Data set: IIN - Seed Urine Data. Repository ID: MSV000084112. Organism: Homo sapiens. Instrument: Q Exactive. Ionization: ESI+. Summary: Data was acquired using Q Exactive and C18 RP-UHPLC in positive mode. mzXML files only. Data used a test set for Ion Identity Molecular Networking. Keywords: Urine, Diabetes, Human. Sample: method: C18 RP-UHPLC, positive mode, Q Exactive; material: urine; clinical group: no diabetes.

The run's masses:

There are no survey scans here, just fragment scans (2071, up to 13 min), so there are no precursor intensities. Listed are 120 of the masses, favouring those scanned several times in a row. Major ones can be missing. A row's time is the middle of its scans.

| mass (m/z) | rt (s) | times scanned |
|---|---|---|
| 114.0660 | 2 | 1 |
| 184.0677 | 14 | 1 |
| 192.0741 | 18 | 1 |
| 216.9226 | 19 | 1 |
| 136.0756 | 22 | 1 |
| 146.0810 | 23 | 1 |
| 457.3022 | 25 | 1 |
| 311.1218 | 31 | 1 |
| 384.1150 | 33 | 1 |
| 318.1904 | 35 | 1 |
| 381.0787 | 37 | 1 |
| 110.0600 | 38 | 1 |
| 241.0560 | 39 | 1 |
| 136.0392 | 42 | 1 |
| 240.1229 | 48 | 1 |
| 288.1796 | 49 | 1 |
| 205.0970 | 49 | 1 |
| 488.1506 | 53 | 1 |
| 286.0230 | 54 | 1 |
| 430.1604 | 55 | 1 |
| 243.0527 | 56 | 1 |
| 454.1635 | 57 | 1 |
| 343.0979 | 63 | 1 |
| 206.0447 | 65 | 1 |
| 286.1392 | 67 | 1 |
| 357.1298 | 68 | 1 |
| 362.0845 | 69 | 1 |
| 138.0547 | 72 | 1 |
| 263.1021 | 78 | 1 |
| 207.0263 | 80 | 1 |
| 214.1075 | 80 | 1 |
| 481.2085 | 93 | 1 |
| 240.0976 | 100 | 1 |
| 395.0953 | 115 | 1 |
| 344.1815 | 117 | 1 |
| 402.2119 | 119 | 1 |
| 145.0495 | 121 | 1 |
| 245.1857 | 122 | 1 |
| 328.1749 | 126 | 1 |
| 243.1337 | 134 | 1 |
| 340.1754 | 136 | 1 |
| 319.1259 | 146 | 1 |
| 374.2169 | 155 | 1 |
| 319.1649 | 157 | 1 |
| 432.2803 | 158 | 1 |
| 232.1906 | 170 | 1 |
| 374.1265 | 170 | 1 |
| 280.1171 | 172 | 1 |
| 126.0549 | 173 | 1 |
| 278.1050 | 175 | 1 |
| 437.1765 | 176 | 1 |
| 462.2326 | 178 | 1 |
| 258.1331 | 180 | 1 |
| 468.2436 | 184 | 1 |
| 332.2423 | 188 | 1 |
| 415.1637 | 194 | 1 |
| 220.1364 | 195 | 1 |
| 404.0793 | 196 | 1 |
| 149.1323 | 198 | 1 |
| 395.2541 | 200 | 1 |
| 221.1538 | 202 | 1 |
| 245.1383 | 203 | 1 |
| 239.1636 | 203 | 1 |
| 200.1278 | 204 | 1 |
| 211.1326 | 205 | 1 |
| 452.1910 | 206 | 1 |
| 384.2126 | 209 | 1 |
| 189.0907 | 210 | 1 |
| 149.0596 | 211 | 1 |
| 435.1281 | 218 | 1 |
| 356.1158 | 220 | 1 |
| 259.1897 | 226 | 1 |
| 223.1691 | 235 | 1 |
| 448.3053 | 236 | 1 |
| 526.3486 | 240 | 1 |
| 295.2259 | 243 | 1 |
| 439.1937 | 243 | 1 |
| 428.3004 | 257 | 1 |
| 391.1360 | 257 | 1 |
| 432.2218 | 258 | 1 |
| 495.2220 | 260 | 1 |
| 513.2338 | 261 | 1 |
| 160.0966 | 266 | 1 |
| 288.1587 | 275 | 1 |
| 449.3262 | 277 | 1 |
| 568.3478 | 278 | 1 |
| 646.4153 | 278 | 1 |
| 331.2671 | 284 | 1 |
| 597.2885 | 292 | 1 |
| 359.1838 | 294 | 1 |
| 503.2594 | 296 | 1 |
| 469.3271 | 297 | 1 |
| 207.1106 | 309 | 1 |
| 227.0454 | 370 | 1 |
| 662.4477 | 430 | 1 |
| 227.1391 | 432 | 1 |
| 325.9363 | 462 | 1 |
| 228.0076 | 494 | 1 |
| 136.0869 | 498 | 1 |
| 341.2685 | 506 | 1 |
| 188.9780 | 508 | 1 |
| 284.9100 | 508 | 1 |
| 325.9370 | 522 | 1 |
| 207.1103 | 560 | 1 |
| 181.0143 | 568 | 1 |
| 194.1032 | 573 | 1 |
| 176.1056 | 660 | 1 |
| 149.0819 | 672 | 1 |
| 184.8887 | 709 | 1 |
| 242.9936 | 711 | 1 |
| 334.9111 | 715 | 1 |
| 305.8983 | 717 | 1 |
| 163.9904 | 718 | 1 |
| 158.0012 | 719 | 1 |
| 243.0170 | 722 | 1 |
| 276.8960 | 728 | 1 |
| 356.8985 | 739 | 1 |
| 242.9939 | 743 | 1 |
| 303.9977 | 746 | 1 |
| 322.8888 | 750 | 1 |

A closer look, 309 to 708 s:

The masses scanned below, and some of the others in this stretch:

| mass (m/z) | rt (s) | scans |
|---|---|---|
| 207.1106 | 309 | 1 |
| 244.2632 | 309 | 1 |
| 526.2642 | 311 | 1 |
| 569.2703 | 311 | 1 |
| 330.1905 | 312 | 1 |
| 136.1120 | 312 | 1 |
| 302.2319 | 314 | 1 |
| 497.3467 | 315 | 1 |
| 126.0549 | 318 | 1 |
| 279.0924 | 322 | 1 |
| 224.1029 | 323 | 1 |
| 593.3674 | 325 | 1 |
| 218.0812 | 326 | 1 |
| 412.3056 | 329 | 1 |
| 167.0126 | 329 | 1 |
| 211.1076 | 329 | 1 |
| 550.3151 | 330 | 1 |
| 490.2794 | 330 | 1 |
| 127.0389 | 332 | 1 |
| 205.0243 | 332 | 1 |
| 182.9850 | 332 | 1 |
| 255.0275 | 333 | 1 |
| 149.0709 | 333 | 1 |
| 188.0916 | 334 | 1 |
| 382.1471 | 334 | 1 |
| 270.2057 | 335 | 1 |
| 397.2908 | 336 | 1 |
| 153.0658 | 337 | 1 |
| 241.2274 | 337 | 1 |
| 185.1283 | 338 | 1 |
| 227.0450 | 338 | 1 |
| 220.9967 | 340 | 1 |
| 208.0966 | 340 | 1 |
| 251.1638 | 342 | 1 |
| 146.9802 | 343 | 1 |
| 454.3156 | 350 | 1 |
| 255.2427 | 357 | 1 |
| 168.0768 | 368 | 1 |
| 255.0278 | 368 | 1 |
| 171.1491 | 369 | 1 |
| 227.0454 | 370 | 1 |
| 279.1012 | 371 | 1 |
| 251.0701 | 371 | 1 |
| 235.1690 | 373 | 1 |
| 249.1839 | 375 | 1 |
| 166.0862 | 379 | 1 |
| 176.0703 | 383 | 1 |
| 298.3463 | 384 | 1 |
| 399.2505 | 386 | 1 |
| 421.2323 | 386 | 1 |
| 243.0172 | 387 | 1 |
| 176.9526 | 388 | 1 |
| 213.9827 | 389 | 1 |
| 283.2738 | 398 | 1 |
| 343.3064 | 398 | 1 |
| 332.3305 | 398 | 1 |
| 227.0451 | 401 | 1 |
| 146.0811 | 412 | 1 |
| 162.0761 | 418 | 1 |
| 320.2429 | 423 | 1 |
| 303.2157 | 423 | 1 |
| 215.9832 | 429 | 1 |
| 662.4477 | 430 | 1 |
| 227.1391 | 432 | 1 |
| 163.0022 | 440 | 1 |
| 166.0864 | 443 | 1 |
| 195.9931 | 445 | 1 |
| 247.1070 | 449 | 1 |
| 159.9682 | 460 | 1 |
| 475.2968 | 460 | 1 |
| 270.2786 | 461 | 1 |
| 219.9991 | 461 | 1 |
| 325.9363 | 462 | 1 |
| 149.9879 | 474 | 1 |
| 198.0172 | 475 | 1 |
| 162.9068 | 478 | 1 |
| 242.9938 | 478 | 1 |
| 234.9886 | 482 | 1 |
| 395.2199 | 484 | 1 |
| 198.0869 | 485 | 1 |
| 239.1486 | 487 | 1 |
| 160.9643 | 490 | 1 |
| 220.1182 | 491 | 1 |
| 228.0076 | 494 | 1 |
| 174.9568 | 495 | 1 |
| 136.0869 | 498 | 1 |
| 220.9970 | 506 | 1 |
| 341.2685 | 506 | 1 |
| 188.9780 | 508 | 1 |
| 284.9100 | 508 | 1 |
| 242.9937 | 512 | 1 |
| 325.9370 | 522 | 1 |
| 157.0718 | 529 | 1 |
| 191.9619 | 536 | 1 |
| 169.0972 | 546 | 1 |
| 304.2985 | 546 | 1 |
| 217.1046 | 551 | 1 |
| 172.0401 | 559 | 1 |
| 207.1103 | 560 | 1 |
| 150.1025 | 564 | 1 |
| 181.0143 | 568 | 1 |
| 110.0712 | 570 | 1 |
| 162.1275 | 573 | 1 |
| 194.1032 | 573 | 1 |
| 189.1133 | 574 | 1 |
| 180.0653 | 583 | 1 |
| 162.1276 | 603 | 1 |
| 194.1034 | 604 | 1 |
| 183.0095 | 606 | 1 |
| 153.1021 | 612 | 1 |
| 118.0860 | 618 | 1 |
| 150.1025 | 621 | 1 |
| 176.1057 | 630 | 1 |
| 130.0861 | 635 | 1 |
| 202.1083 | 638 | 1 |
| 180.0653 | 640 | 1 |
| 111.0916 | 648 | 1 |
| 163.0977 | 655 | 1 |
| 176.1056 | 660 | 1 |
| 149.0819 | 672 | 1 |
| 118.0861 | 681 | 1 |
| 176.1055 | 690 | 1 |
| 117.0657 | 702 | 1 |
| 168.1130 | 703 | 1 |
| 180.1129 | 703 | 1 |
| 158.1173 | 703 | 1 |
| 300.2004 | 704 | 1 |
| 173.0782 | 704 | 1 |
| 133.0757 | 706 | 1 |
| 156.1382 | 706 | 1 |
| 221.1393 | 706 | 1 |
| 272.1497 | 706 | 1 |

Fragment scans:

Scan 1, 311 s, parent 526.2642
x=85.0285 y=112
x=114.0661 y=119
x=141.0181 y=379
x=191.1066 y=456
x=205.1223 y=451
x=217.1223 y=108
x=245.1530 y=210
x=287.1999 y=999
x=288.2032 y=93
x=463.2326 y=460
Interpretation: Ion C26H40NO10+, likely [M+NH4]+ of C26H36O10; structure open. Estimated probability 0.88. Likely class: Prenol lipids.
Fragment ions: m/z 85.0285 C4H5O2+; m/z 141.0181 C6H5O4+; m/z 191.1066 C12H15O2+; m/z 205.1223 C13H17O2+; m/z 217.1223 C14H17O2+; m/z 245.1530 C16H21O2+; m/z 287.1999 C19H27O2+; m/z 463.2326 C25H35O8+ (CH5NO2 lost)

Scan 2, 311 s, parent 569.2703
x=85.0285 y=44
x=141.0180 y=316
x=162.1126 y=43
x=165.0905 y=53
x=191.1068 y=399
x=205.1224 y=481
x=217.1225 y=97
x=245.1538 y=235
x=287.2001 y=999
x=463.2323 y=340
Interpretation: Tentative formulas, best first: C27H41N2O11+, score 0.33; C30H42NaO9+, score 0.16.

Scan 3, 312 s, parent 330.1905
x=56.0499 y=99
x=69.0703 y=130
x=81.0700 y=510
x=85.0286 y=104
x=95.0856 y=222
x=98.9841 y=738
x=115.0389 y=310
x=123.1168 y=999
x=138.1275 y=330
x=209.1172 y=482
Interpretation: Tentative composition C16H28NO6+. Estimated probability 0.79.
Fragment ions: m/z 56.0499 C3H6N+; m/z 69.0703 C5H9+; m/z 81.0700 C6H9+; m/z 85.0286 C4H5O2+; m/z 95.0856 C7H11+; m/z 115.0389 C5H7O3+; m/z 123.1168 C9H15+; m/z 138.1275 C9H16N+ (C7H12O6 lost); m/z 209.1172 C12H17O3+ (C4H11NO3 lost)

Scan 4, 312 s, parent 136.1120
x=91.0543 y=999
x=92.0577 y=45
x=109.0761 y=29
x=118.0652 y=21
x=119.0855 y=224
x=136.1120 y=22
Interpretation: Ion formula C9H14N+; adduct and structure open. Estimated probability 1.00. Likely class: Benzene and substituted derivatives.
Fragment ions: m/z 91.0543 C7H7+ (C2H7N lost); m/z 119.0855 C9H11+ (NH3 lost); m/z 136.1120 precursor

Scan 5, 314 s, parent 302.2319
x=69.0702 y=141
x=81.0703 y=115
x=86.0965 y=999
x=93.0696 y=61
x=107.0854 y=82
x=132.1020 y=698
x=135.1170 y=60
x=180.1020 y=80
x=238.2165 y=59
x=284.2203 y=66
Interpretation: Ion C16H32NO4+, likely [M+H]+ of C16H31NO4; structure open. Estimated probability 0.98. Likely class: Carboxylic acids and derivatives.
Fragment ions: m/z 69.0702 C5H9+; m/z 81.0703 C6H9+; m/z 86.0965 C5H12N+; m/z 93.0696 C7H9+; m/z 107.0854 C8H11+; m/z 132.1020 C6H14NO2+ (C10H18O2 lost); m/z 135.1170 C10H15+; m/z 238.2165 C15H28NO+ (CH2O2 + H2O lost)

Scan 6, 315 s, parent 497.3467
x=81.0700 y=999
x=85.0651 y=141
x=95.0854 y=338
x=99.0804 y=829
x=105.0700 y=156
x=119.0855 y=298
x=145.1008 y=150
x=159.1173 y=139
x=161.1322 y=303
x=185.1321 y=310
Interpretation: Fragments with one fitting formula: 161.1322 C12H17+, 159.1173 C12H15+, 145.1008 C11H13+, 119.0855 C9H11+, 105.0700 C8H9+, 99.0804 C6H11O+, 95.0854 C7H11+, 85.0651 C5H9O+, 81.0700 C6H9+.

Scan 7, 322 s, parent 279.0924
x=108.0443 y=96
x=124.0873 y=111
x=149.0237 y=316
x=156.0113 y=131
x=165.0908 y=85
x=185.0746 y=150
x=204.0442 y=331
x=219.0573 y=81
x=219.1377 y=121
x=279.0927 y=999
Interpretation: Fragments with one fitting formula: 108.0443 C6H6NO+.

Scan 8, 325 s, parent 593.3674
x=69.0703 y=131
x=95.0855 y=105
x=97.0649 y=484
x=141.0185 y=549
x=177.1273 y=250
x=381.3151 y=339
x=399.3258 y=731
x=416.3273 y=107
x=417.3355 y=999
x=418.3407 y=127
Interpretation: Ion C33H53O9+, likely [M+H]+ of C33H52O9; structure open. Estimated probability 0.95. Likely class: Steroids and steroid derivatives.
Fragment ions: m/z 69.0703 C5H9+; m/z 95.0855 C7H11+; m/z 97.0649 C6H9O+; m/z 141.0185 C6H5O4+; m/z 177.1273 C12H17O+; m/z 381.3151 C27H41O+; m/z 399.3258 C27H43O2+ (C6H10O7 lost); m/z 416.3273 C27H44O3+•; m/z 417.3355 C27H45O3+ (C6H8O6 lost)

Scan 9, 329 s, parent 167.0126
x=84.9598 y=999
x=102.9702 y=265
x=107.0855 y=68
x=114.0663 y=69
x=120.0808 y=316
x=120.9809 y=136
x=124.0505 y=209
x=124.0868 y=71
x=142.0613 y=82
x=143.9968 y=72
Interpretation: Reads as inorganic or metal-containing ion. A better scan would help confirm this. Estimated probability 0.78.

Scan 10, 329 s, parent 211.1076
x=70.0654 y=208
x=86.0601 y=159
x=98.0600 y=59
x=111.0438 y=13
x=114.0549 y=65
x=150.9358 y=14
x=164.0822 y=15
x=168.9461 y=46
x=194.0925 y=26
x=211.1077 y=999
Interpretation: Tentatively Cyclic-Pro-hyp, O=C1C2CC(O)CN2C(=O)C2CCCN12 or a related isomer (C10H14N2O3, [M+H]+). Estimated probability 0.61. Likely class: Carboxylic acids and derivatives.
Fragment ions: m/z 70.0654 C4H8N+ (C6H7NO3 lost); m/z 86.0601 C4H8NO+ (C6H7NO2 lost); m/z 98.0600 C5H8NO+ (C5H7NO2 lost); m/z 111.0438 C6H7O2+ (C4H8N2O lost); m/z 114.0549 C5H8NO2+ (C5H7NO lost); m/z 211.1077 precursor

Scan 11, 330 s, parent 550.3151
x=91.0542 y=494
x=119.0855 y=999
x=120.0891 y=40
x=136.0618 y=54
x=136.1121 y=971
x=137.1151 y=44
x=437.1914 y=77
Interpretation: Fragments with one fitting formula: 136.1121 C9H14N+, 136.0618 C5H6N5+, 119.0855 C9H11+, 91.0542 C7H7+. Commonly read as 91.0542 (benzyl or tropylium), though other structures fit.

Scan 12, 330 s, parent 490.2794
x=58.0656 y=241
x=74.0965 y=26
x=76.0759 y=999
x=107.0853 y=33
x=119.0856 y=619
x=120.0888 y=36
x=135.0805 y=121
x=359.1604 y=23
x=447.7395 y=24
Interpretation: Tentative formulas, best first: C27H40NO7+, score 0.79. Under C27H40NO7+: fragment formulas: 135.0805 C9H11O+, 119.0856 C9H11+.

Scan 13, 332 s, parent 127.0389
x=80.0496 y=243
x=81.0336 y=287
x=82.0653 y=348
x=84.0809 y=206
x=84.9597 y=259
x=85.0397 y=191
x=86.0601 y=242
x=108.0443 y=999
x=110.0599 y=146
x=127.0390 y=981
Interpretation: Mass differences fit CH2O2 to 81.0336. Fragments with one fitting formula: 85.0397 C3H5N2O+, 81.0336 C5H5O+.

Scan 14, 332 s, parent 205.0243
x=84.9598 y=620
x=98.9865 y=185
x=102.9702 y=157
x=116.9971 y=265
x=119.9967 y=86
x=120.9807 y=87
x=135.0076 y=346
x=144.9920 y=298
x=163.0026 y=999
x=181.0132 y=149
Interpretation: Probably not a sample metabolite as such: calcium adduct ion, CaC3H9N4O4+. Estimated probability 0.82.

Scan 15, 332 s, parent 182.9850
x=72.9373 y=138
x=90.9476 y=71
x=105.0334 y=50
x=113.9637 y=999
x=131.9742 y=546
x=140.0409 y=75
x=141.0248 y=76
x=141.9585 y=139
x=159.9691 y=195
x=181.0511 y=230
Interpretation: Reads as inorganic or metal-containing ion. Estimated probability 0.80.

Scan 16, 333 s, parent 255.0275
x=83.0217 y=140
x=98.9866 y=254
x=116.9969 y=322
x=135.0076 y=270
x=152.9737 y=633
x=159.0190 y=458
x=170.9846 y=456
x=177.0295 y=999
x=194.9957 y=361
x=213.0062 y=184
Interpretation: Tentative formulas, best first: C9H8ClN4O3+, score 0.18.

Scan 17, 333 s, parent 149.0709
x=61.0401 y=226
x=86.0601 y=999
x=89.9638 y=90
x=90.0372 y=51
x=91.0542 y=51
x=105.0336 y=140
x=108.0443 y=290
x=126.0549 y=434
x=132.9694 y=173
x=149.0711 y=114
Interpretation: Tentative composition C8H9N2O+.

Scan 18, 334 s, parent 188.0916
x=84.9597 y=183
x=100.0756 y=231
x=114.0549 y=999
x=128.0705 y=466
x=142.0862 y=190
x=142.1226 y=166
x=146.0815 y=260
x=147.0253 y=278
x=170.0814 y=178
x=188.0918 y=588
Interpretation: Ion C8H14NO4+, likely [M+H]+ of C8H13NO4; structure open. Estimated probability 0.79.
Fragment ions: m/z 100.0756 C5H10NO+ (C3H4O3 lost); m/z 114.0549 C5H8NO2+ (C3H6O2 lost); m/z 128.0705 C6H10NO2+ (C2H4O2 lost); m/z 142.0862 C7H12NO2+ (CH2O2 lost); m/z 146.0815 C6H12NO3+ (C2H2O lost); m/z 170.0814 C8H12NO3+ (H2O lost); m/z 188.0918 precursor

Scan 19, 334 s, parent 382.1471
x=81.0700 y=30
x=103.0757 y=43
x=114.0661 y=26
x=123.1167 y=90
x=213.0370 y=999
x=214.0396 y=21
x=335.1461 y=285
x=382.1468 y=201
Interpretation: Tentative composition C16H25NNaO8+. Estimated probability 0.64.
Fragment ions: m/z 103.0757 C5H11O2+; m/z 123.1167 C9H15+; m/z 213.0370 C7H10NaO6+ (C9H15NO2 lost); m/z 382.1468 precursor

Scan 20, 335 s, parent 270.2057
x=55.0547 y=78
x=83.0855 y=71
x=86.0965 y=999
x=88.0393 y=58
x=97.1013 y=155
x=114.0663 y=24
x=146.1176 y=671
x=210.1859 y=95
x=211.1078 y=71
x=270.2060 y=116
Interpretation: Tentative composition C15H28NO3+. Estimated probability 0.81. Likely class: Carboxylic acids and derivatives.
Fragment ions: m/z 55.0547 C4H7+; m/z 83.0855 C6H11+ (C9H17NO3 lost); m/z 86.0965 C5H12N+ (C10H16O3 lost); m/z 88.0393 C3H6NO2+ (C12H22O lost); m/z 97.1013 C7H13+ (C8H15NO3 lost); m/z 146.1176 C7H16NO2+ (C8H12O lost); m/z 210.1859 C13H24NO+ (C2H4O2 lost); m/z 270.2060 precursor

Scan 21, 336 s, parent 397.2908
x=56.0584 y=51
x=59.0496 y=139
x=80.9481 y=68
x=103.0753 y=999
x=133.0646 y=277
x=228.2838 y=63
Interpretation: Fragments with one fitting formula: 103.0753 C5H11O2+, 59.0496 C3H7O+.

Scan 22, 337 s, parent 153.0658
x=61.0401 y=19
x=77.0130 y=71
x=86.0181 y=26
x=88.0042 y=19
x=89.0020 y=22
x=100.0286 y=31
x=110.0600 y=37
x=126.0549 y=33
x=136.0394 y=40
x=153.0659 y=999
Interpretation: Likely N1-Methyl-2-pyridone-5-carboxamide, Cn1cc(C(N)=O)ccc1=O (C7H8N2O2, [M+H]+). Estimated probability 0.85.
Ranked candidates for C7H8N2O2 [M+H]+: N1-Methyl-2-pyridone-5-carboxamide, Cn1cc(C(N)=O)ccc1=O, p=0.85; not listed, p=0.15
Fragment ions: m/z 77.0130 C4HN2+ (C3H8O2 lost); m/z 110.0600 C6H8NO+ (HNCO lost); m/z 126.0549 C6H8NO2+ (HCN lost); m/z 136.0394 C7H6NO2+ (NH3 lost); m/z 153.0659 precursor

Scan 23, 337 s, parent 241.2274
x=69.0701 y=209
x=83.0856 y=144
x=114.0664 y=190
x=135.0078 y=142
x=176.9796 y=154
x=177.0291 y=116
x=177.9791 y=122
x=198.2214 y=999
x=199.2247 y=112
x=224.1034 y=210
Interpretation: Tentative composition C14H29N2O+. Estimated probability 0.61.
Ranked candidates for C14H28N2O [M+H]+: azacyclotetradecane-1-carboxamide, NC(=O)N1CCCCCCCCCCCCC1, p=0.15; 3-(3-methylnonan-3-yl)azetidine-1-carboxamide, CCCCCCC(C)(CC)C1CN(C(N)=O)C1, p=0.03; not listed, p=0.82
Fragment ions: m/z 69.0701 C5H9+ (C9H20N2O lost); m/z 83.0856 C6H11+ (C8H18N2O lost); m/z 198.2214 C13H28N+ (HNCO lost)

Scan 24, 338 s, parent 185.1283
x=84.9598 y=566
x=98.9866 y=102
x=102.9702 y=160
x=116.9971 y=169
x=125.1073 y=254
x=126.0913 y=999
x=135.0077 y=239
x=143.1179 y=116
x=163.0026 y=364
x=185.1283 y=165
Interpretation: Ion C9H17N2O2+, likely [M+H]+ of C9H16N2O2; structure open. Some main peaks are unassigned, so the spectrum may be mixed.

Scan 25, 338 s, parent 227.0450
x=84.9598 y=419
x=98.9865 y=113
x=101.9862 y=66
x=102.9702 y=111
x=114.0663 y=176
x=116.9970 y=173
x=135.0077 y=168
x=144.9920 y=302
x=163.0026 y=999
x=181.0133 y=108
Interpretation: Unknown.

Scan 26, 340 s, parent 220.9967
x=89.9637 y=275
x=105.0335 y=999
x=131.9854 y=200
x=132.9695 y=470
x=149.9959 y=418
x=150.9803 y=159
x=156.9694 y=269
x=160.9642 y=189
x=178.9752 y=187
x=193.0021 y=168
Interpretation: Mass differences fit CO to 193.0021.

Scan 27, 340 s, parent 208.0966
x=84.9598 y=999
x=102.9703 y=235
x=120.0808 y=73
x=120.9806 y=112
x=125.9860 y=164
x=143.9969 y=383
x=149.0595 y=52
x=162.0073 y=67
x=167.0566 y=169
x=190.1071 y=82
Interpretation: Probably not a sample metabolite as such: calcium adduct ion, CaC5H18N3O3+. Estimated probability 0.60.

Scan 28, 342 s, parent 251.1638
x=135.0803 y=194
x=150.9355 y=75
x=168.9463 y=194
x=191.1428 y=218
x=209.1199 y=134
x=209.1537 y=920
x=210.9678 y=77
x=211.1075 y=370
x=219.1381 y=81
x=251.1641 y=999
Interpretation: Ion C15H23O3+, likely [M+H]+ of C15H22O3; structure open. Estimated probability 0.75.
Fragment ions: m/z 135.0803 C9H11O+ (C6H12O2 lost); m/z 191.1428 C13H19O+ (C2H4O2 lost); m/z 209.1537 C13H21O2+ (C2H2O lost); m/z 219.1381 C14H19O2+ (CH4O lost); m/z 251.1641 precursor

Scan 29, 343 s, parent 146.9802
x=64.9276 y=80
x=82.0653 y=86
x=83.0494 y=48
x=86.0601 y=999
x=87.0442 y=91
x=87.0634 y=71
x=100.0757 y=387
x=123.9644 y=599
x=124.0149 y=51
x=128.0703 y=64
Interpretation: Not annotated.

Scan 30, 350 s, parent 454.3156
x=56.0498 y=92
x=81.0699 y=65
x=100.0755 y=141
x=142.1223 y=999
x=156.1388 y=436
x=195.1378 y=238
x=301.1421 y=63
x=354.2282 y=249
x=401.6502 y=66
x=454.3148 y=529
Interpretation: Ion C25H44NO6+, likely [M+H]+ of C25H43NO6; structure open. Estimated probability 0.74.
Fragment ions: m/z 56.0498 C3H6N+; m/z 81.0699 C6H9+; m/z 100.0755 C5H10NO+; m/z 142.1223 C8H16NO+; m/z 156.1388 C9H18NO+; m/z 195.1378 C12H19O2+; m/z 354.2282 C19H32NO5+ (C6H12O lost); m/z 454.3148 precursor

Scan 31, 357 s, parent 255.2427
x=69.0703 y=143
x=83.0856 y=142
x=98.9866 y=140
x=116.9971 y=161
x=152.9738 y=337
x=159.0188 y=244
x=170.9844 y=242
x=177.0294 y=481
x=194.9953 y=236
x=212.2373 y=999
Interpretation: Mass differences fit HNCO to 212.2373. Fragments with one fitting formula: 83.0856 C6H11+, 69.0703 C5H9+.

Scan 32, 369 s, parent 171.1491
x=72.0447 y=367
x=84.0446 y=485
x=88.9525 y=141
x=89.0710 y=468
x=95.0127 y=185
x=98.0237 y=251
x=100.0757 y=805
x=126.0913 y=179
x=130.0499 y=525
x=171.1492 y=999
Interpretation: Ion C9H19N2O+, likely [M+H]+ of C9H18N2O; structure open. Estimated probability 0.90.
Ranked candidates for C9H18N2O [M+H]+: 3-Cyclohexyl-1,1-dimethylurea, CN(C)C(=O)NC1CCCCC1, p=0.12; not listed, p=0.88
Fragment ions: m/z 72.0447 C3H6NO+ (C6H13N lost); m/z 84.0446 C4H6NO+ (C5H13N lost); m/z 89.0710 C3H9N2O+ (C6H10 lost); m/z 100.0757 C5H10NO+ (C4H9N lost); m/z 126.0913 C7H12NO+ (C2H7N lost); m/z 171.1492 precursor

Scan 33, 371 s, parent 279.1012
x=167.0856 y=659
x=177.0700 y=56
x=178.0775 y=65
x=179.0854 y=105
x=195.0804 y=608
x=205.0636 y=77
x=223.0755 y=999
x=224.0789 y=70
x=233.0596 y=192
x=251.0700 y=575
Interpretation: Ion formula C18H15O3+; adduct and structure open. Estimated probability 1.00.
Fragment ions: m/z 167.0856 C13H11+ (C5H4O3 lost); m/z 177.0700 C14H9+ (C4H6O3 lost); m/z 179.0854 C14H11+ (C4H4O3 lost); m/z 195.0804 C14H11O+ (C4H4O2 lost); m/z 223.0755 C15H11O2+ (C3H4O lost); m/z 233.0596 C16H9O2+ (C2H6O lost); m/z 251.0700 C16H11O3+ (C2H4 lost)

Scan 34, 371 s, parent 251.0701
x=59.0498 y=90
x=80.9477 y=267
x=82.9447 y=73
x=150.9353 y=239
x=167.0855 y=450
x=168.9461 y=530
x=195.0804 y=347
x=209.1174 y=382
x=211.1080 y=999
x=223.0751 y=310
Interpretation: Tentative composition C16H11O3+. Some main peaks are unassigned, so the spectrum may be mixed.

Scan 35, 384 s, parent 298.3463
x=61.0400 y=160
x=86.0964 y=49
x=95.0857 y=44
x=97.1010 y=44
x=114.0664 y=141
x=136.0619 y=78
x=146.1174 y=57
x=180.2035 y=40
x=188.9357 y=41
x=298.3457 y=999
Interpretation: Fragments with one fitting formula: 97.1010 C7H13+, 95.0857 C7H11+, 86.0964 C5H12N+. Commonly read as 86.0964 (leucine or isoleucine immonium), though other structures fit.

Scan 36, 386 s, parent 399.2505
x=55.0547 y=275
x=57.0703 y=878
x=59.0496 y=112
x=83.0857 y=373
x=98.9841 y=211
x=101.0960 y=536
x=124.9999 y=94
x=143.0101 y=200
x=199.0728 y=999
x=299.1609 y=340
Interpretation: [M+H]+ of C18H39O7P: Tri(butoxyethyl)phosphate, CCCCOCCOP(=O)(OCCOCCCC)OCCOCCCC. Estimated probability 0.97. Likely class: Organic phosphoric acids and derivatives.
Ranked candidates for C18H39O7P [M+H]+: Tri(butoxyethyl)phosphate, CCCCOCCOP(=O)(OCCOCCCC)OCCOCCCC, p=0.97; not listed, p=0.03
Fragment ions: m/z 55.0547 C4H7+; m/z 57.0703 C4H9+ (piece *CCCC); m/z 59.0496 C3H7O+; m/z 83.0857 C6H11+; m/z 98.9841 H4O4P+; m/z 101.0960 C6H13O+ (piece *CCOCCCC); m/z 124.9999 C2H6O4P+; m/z 143.0101 C2H8O5P+; m/z 199.0728 C6H16O5P+; m/z 299.1609 C12H28O6P+ (piece *OP(=O)(OCCOCCCC)OCCOCCCC)

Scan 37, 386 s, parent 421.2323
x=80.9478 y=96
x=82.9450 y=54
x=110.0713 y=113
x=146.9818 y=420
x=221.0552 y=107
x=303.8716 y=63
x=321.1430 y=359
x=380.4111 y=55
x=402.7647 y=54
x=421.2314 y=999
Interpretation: Appears at about the same time as scan 36, and together they fit one molecule, C18H39O7P, as [M+H]+ there and [M+Na]+ here. Tri(butoxyethyl)phosphate, CCCCOCCOP(=O)(OCCOCCCC)OCCOCCCC or a close isomer (C18H39O7P, [M+Na]+). Estimated probability 1.00. Likely class: Organic phosphoric acids and derivatives.
Ranked candidates for C18H39O7P [M+Na]+: Tri(butoxyethyl)phosphate, CCCCOCCOP(=O)(OCCOCCCC)OCCOCCCC, p=0.52; not listed, p=0.48
Fragment ions: m/z 146.9818 C2H5NaO4P+; m/z 221.0552 C6H15NaO5P+; m/z 321.1430 C12H27NaO6P+ (C6H12O lost); m/z 421.2314 precursor

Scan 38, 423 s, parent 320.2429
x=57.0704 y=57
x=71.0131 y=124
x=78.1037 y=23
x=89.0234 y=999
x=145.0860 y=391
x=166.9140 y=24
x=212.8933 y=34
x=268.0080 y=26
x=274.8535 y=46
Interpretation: [M+NH4]+ of C16H30O5; best candidate, uncertain: dibutyl 2-butoxybutanedioate, CCCCOC(=O)CC(OCCCC)C(=O)OCCCC. Estimated probability 0.54.
Ranked candidates for C16H30O5 [M+NH4]+: dibutyl 2-butoxybutanedioate, CCCCOC(=O)CC(OCCCC)C(=O)OCCCC, p=0.54; bis(2-methylpropyl) 2-(2-methylpropoxy)butanedioate, CC(C)COC(=O)CC(OCC(C)C)C(=O)OCC(C)C, p=0.15; bis(2-methylpropyl) 2-butoxybutanedioate, CCCCOC(CC(=O)OCC(C)C)C(=O)OCC(C)C, p=0.04; not listed, p=0.27
Fragment ions: m/z 57.0704 C4H9+; m/z 71.0131 C3H3O2+; m/z 89.0234 C3H5O3+; m/z 145.0860 C7H13O3+ (C9H21NO2 lost)

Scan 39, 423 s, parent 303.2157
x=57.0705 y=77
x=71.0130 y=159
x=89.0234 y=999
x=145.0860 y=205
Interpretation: Appears at about the same time as scan 38, and together they fit one molecule, C16H30O5, as [M+NH4]+ there and [M+H]+ here. [M+H]+ of C16H30O5; best candidate, uncertain: dibutyl 2-butoxybutanedioate, CCCCOC(=O)CC(OCCCC)C(=O)OCCCC. Estimated probability 0.60.
Ranked candidates for C16H30O5 [M+H]+: dibutyl 2-butoxybutanedioate, CCCCOC(=O)CC(OCCCC)C(=O)OCCCC, p=0.60; bis(2-methylpropyl) 2-(2-methylpropoxy)butanedioate, CC(C)COC(=O)CC(OCC(C)C)C(=O)OCC(C)C, p=0.09; not listed, p=0.31
Fragment ions: m/z 57.0705 C4H9+; m/z 71.0130 C3H3O2+; m/z 89.0234 C3H5O3+; m/z 145.0860 C7H13O3+ (C9H18O2 lost)

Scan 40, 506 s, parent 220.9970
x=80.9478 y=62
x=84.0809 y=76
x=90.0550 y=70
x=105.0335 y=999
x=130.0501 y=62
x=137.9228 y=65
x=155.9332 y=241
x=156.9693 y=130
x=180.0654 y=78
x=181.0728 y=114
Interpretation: No confident match or formula.

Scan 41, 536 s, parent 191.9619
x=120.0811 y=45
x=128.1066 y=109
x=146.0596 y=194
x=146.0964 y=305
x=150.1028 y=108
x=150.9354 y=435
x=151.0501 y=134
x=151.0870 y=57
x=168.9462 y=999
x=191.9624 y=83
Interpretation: Probably not a sample metabolite as such: iron adduct ion, FeC3H7N3OCl+. Estimated probability 0.85.

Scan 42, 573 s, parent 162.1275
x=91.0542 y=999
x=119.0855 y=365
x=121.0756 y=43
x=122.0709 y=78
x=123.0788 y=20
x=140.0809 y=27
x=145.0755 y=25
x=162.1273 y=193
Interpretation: Ion formula C11H16N+; adduct and structure open. Estimated probability 0.99. Likely class: Benzene and substituted derivatives.
Fragment ions: m/z 91.0542 C7H7+ (C4H9N lost); m/z 119.0855 C9H11+ (C2H5N lost); m/z 162.1273 precursor

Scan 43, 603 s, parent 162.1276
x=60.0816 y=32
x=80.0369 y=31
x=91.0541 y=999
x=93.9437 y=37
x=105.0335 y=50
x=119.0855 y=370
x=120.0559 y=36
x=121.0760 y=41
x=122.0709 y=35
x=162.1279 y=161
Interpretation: Ion formula C11H16N+; adduct and structure open. Estimated probability 0.99. Likely class: Benzene and substituted derivatives.
Fragment ions: m/z 91.0541 C7H7+ (C4H9N lost); m/z 119.0855 C9H11+ (C2H5N lost); m/z 162.1279 precursor

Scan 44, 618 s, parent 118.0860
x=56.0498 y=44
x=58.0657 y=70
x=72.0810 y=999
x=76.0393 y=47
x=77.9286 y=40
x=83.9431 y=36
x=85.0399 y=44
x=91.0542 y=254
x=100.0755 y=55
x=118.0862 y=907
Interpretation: Ion formula C5H12NO2+; adduct and structure open. Estimated probability 1.00.
Fragment ions: m/z 56.0498 C3H6N+ (C2H6O2 lost); m/z 58.0657 C3H8N+ (C2H4O2 lost); m/z 72.0810 C4H10N+ (CH2O2 lost); m/z 76.0393 C2H6NO2+ (C3H6 lost); m/z 100.0755 C5H10NO+ (H2O lost); m/z 118.0862 precursor

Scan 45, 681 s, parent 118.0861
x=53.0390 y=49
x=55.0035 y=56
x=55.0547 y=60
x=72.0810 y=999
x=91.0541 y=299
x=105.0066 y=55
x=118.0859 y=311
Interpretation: Ion formula C5H12NO2+; adduct and structure open. Estimated probability 0.99.
Fragment ions: m/z 53.0390 C4H5+; m/z 55.0547 C4H7+ (CH5NO2 lost); m/z 72.0810 C4H10N+ (CH2O2 lost); m/z 118.0859 precursor

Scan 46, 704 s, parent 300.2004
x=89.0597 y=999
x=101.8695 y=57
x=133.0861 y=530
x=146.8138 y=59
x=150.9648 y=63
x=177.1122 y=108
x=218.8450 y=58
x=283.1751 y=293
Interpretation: Hexaethylene glycol, OCCOCCOCCOCCOCCOCCO or a close isomer (C12H26O7, [M+NH4]+). Estimated probability 0.93. Likely class: Organooxygen compounds.
Ranked candidates for C12H26O7 [M+NH4]+: Hexaethylene glycol, OCCOCCOCCOCCOCCOCCO, p=0.46; not listed, p=0.54
Fragment ions: m/z 89.0597 C4H9O2+; m/z 133.0861 C6H13O3+; m/z 283.1751 C12H27O7+ (NH3 lost)

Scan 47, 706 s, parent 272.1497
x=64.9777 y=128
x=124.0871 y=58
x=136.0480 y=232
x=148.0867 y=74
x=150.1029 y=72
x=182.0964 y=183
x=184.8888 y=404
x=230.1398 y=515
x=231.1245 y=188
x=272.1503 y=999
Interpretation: Ion formula C14H18N5O+; adduct and structure open. This ion alone may not settle the call. Estimated probability 0.92.
Fragment ions: m/z 124.0871 C6H10N3+ (C8H8N2O lost); m/z 148.0867 C8H10N3+ (C6H8N2O lost); m/z 150.1029 C8H12N3+ (C6H6N2O lost); m/z 230.1398 C12H16N5+ (C2H2O lost); m/z 231.1245 C12H15N4O+ (C2H3N lost); m/z 272.1503 precursor

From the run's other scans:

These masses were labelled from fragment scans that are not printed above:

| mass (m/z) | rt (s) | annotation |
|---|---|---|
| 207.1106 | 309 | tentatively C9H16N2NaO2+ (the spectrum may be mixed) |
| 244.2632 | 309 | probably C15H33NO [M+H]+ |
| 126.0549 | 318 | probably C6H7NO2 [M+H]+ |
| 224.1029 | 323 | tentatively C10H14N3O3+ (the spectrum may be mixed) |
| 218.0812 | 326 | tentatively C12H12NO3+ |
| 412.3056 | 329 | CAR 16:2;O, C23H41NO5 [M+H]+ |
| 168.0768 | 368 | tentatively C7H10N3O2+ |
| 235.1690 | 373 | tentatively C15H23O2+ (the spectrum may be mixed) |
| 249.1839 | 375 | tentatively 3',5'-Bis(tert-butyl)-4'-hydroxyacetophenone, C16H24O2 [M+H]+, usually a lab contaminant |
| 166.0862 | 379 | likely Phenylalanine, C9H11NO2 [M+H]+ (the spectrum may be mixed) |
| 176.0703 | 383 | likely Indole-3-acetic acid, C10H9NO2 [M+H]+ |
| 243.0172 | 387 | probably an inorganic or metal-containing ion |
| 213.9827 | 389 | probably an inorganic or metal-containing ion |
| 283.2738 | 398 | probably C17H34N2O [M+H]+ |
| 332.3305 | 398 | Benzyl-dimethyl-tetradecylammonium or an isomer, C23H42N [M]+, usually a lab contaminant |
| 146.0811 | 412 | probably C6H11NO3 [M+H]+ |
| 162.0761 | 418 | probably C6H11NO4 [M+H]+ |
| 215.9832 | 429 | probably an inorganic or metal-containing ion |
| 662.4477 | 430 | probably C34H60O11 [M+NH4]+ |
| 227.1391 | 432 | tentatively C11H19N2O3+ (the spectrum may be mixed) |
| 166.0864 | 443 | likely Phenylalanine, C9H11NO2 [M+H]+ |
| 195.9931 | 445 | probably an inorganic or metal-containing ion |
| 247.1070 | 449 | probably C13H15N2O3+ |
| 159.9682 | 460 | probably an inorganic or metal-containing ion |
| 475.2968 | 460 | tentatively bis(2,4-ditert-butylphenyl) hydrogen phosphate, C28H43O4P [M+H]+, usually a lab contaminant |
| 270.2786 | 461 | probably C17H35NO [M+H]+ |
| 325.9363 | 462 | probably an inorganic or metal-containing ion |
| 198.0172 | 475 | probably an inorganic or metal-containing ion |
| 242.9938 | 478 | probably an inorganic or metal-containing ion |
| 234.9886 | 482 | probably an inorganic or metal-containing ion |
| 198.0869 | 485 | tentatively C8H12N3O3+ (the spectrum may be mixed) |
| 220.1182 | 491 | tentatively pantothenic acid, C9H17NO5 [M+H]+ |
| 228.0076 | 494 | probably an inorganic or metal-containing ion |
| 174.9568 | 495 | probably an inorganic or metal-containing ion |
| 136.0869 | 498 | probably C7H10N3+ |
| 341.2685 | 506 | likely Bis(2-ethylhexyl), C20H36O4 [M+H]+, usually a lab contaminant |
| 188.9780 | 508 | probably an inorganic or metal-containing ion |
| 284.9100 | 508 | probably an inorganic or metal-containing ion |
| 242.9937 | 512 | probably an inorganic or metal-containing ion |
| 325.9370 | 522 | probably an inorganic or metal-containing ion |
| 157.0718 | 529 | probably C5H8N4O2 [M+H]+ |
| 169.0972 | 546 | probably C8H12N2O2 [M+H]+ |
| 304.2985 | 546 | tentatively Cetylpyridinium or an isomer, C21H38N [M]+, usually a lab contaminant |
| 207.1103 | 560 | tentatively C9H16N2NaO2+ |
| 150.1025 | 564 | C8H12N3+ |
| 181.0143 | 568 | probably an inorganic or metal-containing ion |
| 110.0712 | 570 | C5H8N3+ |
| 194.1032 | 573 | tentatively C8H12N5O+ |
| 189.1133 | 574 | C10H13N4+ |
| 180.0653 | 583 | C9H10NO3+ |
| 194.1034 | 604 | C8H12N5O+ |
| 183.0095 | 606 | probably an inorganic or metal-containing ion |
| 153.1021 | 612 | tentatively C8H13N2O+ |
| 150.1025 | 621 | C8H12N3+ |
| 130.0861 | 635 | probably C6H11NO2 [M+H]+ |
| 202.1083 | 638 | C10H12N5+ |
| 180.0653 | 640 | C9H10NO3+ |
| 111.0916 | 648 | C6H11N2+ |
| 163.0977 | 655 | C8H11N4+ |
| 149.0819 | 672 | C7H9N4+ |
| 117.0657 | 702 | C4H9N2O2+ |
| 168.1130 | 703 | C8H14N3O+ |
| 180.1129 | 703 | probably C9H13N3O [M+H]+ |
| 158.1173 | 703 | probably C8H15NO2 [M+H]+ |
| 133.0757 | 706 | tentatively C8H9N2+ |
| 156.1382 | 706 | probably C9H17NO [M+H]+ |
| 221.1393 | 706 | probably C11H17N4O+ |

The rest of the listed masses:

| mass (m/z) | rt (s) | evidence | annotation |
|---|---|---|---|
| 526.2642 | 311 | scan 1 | probably C26H36O10 [M+NH4]+ |
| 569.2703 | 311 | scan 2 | unassigned |
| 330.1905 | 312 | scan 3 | tentatively C16H28NO6+ |
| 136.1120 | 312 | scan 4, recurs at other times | C9H14N+ (perhaps background, or a peak's tail) |
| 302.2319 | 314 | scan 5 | probably C16H31NO4 [M+H]+ |
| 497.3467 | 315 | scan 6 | unassigned |
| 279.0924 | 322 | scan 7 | unassigned |
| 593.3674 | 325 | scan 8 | probably C33H52O9 [M+H]+ |
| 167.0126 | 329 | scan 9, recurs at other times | probably an inorganic or metal-containing ion (perhaps background, or a peak's tail) |
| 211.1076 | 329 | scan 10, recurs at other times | tentatively Cyclic-Pro-hyp or an isomer, C10H14N2O3 [M+H]+ (perhaps background, or a peak's tail) |
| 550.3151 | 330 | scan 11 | unassigned |
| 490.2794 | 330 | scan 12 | unassigned |
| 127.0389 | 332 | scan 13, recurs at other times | unassigned (perhaps background, or a peak's tail) |
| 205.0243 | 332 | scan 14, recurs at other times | probably a calcium adduct ion (perhaps background, or a peak's tail) |
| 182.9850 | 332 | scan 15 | probably an inorganic or metal-containing ion |
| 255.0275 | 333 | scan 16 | unassigned |
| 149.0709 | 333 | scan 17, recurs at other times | tentatively C8H9N2O+ (perhaps background, or a peak's tail) |
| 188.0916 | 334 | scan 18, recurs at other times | probably C8H13NO4 [M+H]+ (perhaps background, or a peak's tail) |
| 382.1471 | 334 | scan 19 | tentatively C16H25NNaO8+ |
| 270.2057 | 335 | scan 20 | tentatively C15H28NO3+ |
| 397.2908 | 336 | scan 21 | unassigned |
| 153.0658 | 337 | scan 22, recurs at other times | likely N1-Methyl-2-pyridone-5-carboxamide, C7H8N2O2 [M+H]+ (perhaps background, or a peak's tail) |
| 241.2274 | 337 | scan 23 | tentatively C14H29N2O+ |
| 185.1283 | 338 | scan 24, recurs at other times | probably C9H16N2O2 [M+H]+ (the spectrum may be mixed) (perhaps background, or a peak's tail) |
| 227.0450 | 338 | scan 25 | unassigned |
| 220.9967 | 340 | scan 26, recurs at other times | unassigned (perhaps background, or a peak's tail) |
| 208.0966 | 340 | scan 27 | probably a calcium adduct ion |
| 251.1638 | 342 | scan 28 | probably C15H22O3 [M+H]+ |
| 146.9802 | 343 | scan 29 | unassigned |
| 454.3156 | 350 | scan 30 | probably C25H43NO6 [M+H]+ |
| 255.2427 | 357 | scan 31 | unassigned |
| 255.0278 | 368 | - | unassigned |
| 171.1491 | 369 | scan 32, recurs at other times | probably C9H18N2O [M+H]+ (perhaps background, or a peak's tail) |
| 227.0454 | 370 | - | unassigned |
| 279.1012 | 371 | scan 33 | C18H15O3+ |
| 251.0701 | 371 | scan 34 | tentatively C16H11O3+ (the spectrum may be mixed) |
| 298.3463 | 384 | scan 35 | unassigned |
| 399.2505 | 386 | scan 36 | Tri(butoxyethyl)phosphate, C18H39O7P [M+H]+, usually a lab contaminant |
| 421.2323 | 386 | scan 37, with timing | probably [M+Na]+ of the molecule that gives 399.2505 (Tri(butoxyethyl)phosphate), usually a lab contaminant |
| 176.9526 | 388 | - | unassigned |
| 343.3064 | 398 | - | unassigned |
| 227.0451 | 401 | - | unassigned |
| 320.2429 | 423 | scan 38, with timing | probably [M+NH4]+ of the molecule that gives 303.2157 (tentatively dibutyl 2-butoxybutanedioate), usually a lab contaminant |
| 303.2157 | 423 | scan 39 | tentatively dibutyl 2-butoxybutanedioate, C16H30O5 [M+H]+, usually a lab contaminant |
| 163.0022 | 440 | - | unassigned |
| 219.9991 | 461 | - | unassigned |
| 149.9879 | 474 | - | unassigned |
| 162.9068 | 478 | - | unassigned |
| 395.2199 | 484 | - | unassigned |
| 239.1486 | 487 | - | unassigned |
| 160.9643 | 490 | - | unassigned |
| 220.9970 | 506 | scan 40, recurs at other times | unassigned (perhaps background, or a peak's tail) |
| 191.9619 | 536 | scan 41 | probably an iron adduct ion |
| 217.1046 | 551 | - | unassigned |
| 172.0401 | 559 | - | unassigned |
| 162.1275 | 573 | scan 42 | C11H16N+ |
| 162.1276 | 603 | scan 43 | C11H16N+ |
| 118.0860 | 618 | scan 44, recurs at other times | C5H12NO2+ (perhaps background, or a peak's tail) |
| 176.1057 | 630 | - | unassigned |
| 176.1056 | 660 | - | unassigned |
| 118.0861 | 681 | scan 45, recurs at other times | C5H12NO2+ (perhaps background, or a peak's tail) |
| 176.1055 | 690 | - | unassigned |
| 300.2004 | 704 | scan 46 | Hexaethylene glycol or an isomer, C12H26O7 [M+NH4]+, usually a lab contaminant |
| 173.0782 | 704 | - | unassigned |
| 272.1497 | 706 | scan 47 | probably C14H18N5O+ |

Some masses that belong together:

- At 386 s, 2 masses probably come from one molecule, Tri(butoxyethyl)phosphate (C18H39O7P), usually a lab contaminant: 399.2505 [M+H]+ and 421.2323 [M+Na]+.
- At 423 s, 2 masses probably come from one molecule, tentatively dibutyl 2-butoxybutanedioate (C16H30O5), usually a lab contaminant: 303.2157 [M+H]+ and 320.2429 [M+NH4]+.